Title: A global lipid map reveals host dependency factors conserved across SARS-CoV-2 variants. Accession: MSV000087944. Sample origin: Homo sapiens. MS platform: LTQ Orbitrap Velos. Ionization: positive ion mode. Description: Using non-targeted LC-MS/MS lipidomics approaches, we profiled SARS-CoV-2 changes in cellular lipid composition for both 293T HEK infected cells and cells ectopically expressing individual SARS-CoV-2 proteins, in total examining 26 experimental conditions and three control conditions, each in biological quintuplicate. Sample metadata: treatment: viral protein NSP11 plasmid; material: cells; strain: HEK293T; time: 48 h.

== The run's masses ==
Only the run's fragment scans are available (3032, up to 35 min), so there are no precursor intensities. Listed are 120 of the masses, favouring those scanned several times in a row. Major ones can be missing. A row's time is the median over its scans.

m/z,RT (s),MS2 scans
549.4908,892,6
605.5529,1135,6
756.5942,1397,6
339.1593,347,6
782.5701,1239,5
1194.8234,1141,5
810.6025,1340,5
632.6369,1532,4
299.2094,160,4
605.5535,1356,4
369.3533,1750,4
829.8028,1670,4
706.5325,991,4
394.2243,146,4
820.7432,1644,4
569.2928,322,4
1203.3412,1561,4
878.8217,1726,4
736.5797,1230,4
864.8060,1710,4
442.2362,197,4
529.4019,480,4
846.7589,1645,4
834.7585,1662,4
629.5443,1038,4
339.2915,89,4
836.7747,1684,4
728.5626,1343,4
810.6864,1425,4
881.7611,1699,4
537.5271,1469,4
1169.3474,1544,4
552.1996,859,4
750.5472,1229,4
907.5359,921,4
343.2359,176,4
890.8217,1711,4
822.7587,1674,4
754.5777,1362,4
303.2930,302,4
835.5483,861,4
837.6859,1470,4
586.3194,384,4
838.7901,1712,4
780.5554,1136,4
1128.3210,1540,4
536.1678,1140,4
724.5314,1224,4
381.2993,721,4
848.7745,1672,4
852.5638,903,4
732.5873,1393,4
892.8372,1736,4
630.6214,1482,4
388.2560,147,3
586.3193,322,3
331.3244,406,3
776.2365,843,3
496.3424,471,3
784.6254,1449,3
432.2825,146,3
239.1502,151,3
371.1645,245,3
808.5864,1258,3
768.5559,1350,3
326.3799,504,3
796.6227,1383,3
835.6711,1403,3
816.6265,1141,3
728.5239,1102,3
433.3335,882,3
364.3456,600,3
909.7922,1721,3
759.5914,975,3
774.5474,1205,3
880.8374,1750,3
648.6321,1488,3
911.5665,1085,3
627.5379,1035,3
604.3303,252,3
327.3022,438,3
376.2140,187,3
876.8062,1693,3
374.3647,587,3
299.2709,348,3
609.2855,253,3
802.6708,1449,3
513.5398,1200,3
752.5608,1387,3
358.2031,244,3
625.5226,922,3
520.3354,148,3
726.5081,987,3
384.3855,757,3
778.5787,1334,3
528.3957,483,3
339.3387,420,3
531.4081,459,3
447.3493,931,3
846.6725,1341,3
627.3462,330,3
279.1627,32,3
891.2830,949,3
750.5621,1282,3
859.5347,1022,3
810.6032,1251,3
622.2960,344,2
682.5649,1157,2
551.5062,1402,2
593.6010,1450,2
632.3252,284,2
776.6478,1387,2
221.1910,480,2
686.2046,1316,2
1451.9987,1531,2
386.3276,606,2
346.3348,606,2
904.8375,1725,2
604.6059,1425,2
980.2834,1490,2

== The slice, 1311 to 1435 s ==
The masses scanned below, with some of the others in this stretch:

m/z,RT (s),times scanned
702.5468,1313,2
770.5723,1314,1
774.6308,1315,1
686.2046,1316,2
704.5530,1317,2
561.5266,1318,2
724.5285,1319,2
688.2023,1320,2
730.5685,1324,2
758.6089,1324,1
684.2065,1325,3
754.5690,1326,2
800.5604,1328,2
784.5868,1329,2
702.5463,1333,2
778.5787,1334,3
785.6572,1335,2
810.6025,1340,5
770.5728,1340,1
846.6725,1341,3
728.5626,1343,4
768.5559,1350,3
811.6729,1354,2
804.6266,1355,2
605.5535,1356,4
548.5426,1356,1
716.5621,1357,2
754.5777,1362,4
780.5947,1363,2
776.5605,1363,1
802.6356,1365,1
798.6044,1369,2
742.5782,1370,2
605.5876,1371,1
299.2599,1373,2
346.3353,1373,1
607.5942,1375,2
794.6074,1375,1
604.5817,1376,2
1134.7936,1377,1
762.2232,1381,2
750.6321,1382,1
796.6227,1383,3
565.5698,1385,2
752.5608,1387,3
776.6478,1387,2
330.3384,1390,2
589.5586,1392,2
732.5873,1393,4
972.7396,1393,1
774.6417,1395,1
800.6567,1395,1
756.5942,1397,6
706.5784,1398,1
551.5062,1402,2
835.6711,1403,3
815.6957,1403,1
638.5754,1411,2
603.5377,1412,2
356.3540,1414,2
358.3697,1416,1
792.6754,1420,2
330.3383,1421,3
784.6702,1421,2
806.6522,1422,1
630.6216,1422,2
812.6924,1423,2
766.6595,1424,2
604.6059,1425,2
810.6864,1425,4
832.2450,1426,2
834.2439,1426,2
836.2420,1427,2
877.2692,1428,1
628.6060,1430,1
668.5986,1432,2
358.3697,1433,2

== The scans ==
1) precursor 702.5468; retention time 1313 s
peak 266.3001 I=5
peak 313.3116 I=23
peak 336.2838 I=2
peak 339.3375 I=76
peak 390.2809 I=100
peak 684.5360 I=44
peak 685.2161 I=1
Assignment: Tentative composition C39H77NO7P+. Some main peaks are unassigned, so the spectrum may be mixed.

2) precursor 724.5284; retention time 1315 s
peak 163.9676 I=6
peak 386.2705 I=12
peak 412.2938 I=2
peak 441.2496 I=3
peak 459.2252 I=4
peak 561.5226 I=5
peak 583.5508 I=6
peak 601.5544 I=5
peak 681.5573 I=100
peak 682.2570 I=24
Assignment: The ion is C39H76NNaO7P+. A better scan would help confirm this.

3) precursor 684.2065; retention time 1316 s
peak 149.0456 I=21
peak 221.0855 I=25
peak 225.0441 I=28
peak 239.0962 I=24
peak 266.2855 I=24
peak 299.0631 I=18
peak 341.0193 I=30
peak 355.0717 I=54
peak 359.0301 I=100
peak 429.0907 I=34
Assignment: Reads as siloxane background ion. (p = 0.95)

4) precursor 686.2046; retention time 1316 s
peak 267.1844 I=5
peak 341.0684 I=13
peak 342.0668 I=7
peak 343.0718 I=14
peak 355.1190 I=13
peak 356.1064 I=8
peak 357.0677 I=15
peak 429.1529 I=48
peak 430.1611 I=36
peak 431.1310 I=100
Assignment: Reads as siloxane background ion. A better scan would help confirm this. (p = 0.93)

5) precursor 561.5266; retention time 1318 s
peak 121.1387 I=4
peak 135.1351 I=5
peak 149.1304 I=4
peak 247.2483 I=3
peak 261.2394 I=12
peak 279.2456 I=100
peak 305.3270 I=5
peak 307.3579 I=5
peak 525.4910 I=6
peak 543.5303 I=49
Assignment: Tentative composition C37H69O3+. A better scan would help confirm this. Some main peaks are unassigned, so the spectrum may be mixed.

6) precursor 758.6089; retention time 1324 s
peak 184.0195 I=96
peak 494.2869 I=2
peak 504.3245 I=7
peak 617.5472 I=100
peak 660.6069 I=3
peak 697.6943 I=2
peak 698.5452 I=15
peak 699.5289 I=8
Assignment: Tentative composition C43H85NO7P+. A better scan would help confirm this.

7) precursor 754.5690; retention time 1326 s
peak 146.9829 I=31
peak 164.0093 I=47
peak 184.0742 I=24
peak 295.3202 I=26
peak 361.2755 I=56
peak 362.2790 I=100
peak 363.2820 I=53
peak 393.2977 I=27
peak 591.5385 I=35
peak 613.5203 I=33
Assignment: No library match. Formula: undetermined.

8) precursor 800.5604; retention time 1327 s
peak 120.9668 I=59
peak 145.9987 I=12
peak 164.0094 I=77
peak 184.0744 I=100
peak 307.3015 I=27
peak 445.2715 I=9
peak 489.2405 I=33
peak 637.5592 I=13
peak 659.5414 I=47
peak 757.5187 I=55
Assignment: Tentative composition C45H80NNaO7P+. (p = 0.74). Class: Glycerophospholipids.
Peaks: 145.9987 C2H6NNaO3P+ | 164.0094 C2H8NNaO4P+ | 307.3015 C21H39O+ | 445.2715 C21H43NaO6P+ | 489.2405 C25H39NaO6P+ | 637.5592 C43H73O3+ loss of C2H7NNaO4P | 757.5187 C43H75NaO7P+ loss of C2H5N

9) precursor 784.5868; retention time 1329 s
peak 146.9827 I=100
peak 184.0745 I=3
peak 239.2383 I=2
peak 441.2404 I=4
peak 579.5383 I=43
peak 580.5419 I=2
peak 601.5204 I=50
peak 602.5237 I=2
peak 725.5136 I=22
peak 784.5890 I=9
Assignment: Tentative composition C42H84NNaO8P+. (p = 0.63). Class: Glycerophospholipids.
Peaks: 146.9827 C2H5NaO4P+ | 441.2404 C21H39NaO6P+ | 579.5383 C37H71O4+ | 601.5204 C37H70NaO4+ loss of C5H14NO4P | 725.5136 C39H75NaO8P+ loss of C3H9N | 784.5890 precursor

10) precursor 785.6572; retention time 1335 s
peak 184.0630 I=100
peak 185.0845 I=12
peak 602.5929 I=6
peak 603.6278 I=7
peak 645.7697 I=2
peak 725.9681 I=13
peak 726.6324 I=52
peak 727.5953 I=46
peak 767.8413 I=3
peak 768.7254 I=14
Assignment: Tentative composition C45H90N2O6P+.

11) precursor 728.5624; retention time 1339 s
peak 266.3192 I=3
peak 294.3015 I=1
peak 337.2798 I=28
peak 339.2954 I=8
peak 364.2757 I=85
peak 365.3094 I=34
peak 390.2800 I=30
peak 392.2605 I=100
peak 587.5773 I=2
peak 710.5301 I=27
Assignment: C41H79NO7P+; most likely C41H78NO7P as [M+H]+. No structure assigned. (p = 0.80). Class: Glycerophospholipids.
Peaks: 365.3094 C26H39N+• | 390.2800 C20H41NO4P+ | 392.2605 C26H34NO2+ | 710.5301 C41H75O7P+•

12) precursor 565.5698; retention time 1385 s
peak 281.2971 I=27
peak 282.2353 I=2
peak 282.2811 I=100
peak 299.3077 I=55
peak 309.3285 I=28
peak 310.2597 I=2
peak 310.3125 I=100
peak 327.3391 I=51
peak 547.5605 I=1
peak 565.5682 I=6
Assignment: [M+H]+ of C36H72N2O2; probably N-[2-(hexadecanoylamino)ethyl]octadecanamide, CCCCCCCCCCCCCCCCCC(=O)NCCNC(=O)CCCCCCCCCCCCCCC or a near isomer. (p = 0.73). Class: Fatty Acyls.
Peaks: 281.2971 C18H37N2+ | 282.2811 C18H36NO+ | 299.3077 C18H39N2O+ | 309.3285 C20H41N2+ | 310.3125 C20H40NO+ | 327.3391 C20H43N2O+ | 565.5682 precursor

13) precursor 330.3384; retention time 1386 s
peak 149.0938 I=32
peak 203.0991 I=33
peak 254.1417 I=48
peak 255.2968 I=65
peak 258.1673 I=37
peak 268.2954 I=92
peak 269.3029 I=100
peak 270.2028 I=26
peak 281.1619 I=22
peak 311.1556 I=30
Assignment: Tentative composition C20H44NO2+. A better scan would help confirm this. Some main peaks are unassigned, so the spectrum may be mixed.

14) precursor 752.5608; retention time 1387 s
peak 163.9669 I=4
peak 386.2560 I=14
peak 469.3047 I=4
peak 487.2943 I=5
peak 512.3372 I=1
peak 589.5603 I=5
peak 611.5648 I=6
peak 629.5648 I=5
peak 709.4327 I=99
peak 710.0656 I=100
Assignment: Tentative composition C41H80NNaO7P+. A better scan would help confirm this. Some main peaks are unassigned, so the spectrum may be mixed.

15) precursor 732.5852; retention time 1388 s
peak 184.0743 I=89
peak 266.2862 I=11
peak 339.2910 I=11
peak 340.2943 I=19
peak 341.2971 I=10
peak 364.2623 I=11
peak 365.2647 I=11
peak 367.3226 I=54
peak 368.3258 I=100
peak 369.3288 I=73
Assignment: Tentative composition C41H81NO7P+. The selected precursor is its M+2 isotope peak.

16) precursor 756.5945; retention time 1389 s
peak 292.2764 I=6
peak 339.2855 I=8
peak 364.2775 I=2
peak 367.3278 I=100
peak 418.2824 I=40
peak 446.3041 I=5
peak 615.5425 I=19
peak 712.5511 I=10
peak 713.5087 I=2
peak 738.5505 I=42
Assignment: Tentative composition C43H83NO7P+. A better scan would help confirm this.

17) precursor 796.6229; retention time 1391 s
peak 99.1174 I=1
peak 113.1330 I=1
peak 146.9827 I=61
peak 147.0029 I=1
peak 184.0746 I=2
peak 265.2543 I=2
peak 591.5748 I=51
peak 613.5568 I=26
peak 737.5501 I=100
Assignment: Tentative composition C44H88NNaO7P+. (p = 0.80).
Peaks: 146.9827 C2H5NaO4P+ | 591.5748 C39H75O3+ | 613.5568 C39H74NaO3+ loss of C5H14NO4P | 737.5501 C41H79NaO7P+ loss of C3H9N

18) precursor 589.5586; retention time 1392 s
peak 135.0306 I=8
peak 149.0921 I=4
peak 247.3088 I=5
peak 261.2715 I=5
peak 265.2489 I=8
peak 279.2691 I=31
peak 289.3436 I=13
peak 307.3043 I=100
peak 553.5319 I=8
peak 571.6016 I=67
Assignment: The ion is C39H73O3+. A better scan would help confirm this. Some main peaks are unassigned, so the spectrum may be mixed.

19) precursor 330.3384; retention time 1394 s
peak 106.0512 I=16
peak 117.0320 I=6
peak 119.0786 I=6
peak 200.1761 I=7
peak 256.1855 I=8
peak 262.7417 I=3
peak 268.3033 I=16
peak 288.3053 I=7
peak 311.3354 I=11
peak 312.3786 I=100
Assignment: The ion is C20H44NO2+. A better scan would help confirm this. Some main peaks are unassigned, so the spectrum may be mixed.

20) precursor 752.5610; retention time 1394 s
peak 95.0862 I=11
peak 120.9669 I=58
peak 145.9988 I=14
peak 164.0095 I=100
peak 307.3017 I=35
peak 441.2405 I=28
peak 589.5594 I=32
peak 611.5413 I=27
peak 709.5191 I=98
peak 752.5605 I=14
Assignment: C41H80NNaO7P+; most likely C41H80NO7P as [M+Na]+. No structure assigned. (p = 0.79). Class: Glycerophospholipids. A better scan would help confirm this.
Peaks: 95.0862 C7H11+ | 145.9988 C2H6NNaO3P+ | 164.0095 C2H8NNaO4P+ | 307.3017 C21H39O+ | 441.2405 C21H39NaO6P+ | 589.5594 C39H73O3+ loss of C2H7NNaO4P | 611.5413 C39H72NaO3+ loss of C2H8NO4P | 709.5191 C39H75NaO7P+ loss of C2H5N | 752.5605 precursor

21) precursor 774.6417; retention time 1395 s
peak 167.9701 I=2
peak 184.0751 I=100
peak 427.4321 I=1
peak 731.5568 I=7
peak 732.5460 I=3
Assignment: [M+H]+ of PC O-36:1, C44H88NO7P (rule-based lipid annotation).
Peaks: 184.0751 C5H15NO4P+

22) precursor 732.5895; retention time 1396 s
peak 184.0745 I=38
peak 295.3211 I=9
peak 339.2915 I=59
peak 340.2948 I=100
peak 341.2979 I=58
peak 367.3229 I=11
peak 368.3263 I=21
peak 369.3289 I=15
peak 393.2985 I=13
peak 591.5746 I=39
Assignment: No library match. Formula: undetermined.

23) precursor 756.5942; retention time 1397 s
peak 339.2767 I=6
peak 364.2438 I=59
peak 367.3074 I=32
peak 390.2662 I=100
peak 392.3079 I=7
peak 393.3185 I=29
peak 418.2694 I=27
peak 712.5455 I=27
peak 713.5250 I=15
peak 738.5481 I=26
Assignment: Likely the lipid PE O-38:3 (C43H82NO7P, [M+H]+).

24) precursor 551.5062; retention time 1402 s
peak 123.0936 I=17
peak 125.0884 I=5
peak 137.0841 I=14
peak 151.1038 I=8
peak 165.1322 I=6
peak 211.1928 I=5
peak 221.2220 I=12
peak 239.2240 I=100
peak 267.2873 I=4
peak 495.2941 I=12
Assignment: The ion is C35H67O4+. A better scan would help confirm this. Some main peaks are unassigned, so the spectrum may be mixed.

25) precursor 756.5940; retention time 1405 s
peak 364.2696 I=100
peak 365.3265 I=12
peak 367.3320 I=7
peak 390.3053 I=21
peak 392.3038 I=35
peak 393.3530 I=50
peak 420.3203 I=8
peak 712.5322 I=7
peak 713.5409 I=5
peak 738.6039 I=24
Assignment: The ion is C43H83NO7P+. A better scan would help confirm this.

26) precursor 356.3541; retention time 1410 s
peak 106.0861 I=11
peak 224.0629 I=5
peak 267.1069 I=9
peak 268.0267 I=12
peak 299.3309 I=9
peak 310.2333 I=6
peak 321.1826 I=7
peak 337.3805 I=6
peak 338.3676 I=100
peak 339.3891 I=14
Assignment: Tentative composition C22H46NO2+. Some main peaks are unassigned, so the spectrum may be mixed.

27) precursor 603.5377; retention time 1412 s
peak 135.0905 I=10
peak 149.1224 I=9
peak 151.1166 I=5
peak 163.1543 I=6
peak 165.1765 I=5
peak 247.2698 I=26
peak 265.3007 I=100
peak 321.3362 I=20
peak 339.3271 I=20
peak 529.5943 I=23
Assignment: Tentative composition C39H71O4+. Some main peaks are unassigned, so the spectrum may be mixed.

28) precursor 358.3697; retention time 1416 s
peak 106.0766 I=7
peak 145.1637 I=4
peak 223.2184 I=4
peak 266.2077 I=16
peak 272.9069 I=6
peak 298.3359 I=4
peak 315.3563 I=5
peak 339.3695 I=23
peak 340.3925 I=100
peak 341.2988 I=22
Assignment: Tentative composition C22H48NO2+. Some main peaks are unassigned, so the spectrum may be mixed.

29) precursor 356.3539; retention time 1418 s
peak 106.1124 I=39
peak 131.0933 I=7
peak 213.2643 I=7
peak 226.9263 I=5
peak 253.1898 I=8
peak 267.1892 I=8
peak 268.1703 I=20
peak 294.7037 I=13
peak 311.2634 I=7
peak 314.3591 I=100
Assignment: Tentative composition C22H46NO2+. Some main peaks are unassigned, so the spectrum may be mixed.

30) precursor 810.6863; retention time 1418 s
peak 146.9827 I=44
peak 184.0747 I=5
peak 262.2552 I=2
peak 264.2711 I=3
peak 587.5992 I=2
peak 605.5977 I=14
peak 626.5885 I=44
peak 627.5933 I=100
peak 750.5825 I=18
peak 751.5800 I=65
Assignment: Tentative composition C48H92NO8+.

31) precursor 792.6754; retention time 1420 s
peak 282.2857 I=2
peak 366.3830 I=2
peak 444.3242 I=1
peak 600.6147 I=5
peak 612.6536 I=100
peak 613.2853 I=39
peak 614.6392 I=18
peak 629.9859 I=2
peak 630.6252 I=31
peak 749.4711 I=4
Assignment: The ion is C48H90NO7+. A better scan would help confirm this.

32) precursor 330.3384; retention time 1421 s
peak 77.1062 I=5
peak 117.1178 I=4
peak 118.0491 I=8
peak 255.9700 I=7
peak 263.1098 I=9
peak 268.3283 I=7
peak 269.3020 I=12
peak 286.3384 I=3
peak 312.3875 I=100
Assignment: Tentative composition C20H44NO2+. Some main peaks are unassigned, so the spectrum may be mixed.

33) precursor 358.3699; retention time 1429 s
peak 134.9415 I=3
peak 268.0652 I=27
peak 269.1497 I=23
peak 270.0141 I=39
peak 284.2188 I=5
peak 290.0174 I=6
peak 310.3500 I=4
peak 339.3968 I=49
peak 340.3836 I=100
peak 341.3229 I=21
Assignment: Tentative composition C22H48NO2+. Some main peaks are unassigned, so the spectrum may be mixed.

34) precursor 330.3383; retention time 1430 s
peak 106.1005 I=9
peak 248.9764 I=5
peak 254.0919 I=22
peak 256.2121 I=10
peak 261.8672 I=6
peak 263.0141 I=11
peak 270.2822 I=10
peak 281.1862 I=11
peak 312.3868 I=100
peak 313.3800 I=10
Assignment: Tentative composition C20H44NO2+. Some main peaks are unassigned, so the spectrum may be mixed.

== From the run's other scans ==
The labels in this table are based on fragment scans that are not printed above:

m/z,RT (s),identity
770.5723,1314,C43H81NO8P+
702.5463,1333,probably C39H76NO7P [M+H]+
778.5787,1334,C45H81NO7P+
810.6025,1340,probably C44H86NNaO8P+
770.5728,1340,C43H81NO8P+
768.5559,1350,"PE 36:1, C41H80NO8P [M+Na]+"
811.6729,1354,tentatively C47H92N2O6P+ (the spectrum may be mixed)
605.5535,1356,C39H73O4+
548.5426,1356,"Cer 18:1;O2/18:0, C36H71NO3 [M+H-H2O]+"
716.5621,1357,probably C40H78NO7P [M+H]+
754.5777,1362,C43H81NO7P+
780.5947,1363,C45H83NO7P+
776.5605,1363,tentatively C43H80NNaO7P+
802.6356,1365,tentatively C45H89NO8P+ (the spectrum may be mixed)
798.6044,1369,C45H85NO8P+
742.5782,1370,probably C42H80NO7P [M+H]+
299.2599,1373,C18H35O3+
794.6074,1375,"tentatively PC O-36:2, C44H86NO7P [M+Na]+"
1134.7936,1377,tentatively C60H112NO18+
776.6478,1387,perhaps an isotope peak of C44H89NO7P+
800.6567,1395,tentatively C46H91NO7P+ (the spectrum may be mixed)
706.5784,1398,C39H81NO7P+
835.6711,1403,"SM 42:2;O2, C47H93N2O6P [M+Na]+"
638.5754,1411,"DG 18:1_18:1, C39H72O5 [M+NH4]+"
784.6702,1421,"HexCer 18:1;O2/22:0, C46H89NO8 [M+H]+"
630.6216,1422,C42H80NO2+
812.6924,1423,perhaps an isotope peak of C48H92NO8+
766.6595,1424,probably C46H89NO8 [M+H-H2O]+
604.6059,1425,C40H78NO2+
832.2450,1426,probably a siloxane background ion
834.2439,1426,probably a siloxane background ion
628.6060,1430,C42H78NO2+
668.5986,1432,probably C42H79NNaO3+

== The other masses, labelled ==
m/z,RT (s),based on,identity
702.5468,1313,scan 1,tentatively C39H77NO7P+ (the spectrum may be mixed)
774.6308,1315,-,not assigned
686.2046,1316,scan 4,probably a siloxane background ion
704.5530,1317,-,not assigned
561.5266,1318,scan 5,tentatively C37H69O3+ (the spectrum may be mixed)
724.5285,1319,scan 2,probably C39H76NNaO7P+
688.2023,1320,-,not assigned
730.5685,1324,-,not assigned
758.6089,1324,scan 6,tentatively C43H85NO7P+
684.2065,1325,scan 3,probably a siloxane background ion
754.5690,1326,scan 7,not assigned
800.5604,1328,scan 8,tentatively C45H80NNaO7P+
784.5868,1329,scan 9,tentatively C42H84NNaO8P+
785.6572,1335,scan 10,tentatively C45H90N2O6P+
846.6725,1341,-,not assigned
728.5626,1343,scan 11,probably C41H78NO7P [M+H]+
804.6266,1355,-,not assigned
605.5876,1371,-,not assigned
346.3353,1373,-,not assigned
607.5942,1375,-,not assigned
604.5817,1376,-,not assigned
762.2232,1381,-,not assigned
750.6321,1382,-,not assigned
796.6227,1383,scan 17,tentatively C44H88NNaO7P+
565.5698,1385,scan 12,"likely N-[2-(hexadecanoylamino)ethyl]octadecanamide or an isomer, C36H72N2O2 [M+H]+, usually a lab contaminant"
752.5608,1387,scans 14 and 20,probably C41H80NO7P [M+Na]+
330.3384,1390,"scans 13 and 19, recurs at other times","tentatively C20H44NO2+ (the spectrum may be mixed) (perhaps background, or a peak's tail)"
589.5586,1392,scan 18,probably C39H73O3+ (the spectrum may be mixed)
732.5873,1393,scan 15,perhaps an isotope peak of C41H81NO7P+
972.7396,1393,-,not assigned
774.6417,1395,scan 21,"PC O-36:1, C44H88NO7P [M+H]+"
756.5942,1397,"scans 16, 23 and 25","likely PE O-38:3, C43H82NO7P [M+H]+"
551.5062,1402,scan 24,probably C35H67O4+ (the spectrum may be mixed)
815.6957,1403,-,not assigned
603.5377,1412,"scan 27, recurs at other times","tentatively C39H71O4+ (the spectrum may be mixed) (perhaps background, or a peak's tail)"
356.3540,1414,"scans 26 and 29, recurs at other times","tentatively C22H46NO2+ (the spectrum may be mixed) (perhaps background, or a peak's tail)"
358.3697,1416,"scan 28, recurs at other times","tentatively C22H48NO2+ (the spectrum may be mixed) (perhaps background, or a peak's tail)"
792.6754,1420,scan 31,probably C48H90NO7+
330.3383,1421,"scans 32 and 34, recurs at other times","tentatively C20H44NO2+ (the spectrum may be mixed) (perhaps background, or a peak's tail)"
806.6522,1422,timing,probably [M+Na]+ of the molecule that gives 784.6702 (HexCer 18:1;O2/22:0)
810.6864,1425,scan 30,tentatively C48H92NO8+
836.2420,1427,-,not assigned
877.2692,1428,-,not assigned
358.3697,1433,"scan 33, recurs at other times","tentatively C22H48NO2+ (the spectrum may be mixed) (perhaps background, or a peak's tail)"

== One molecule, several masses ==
- At 1421 s, 2 masses probably come from one molecule, HexCer 18:1;O2/22:0 (C46H89NO8): 784.6702 [M+H]+ and 806.6522 [M+Na]+.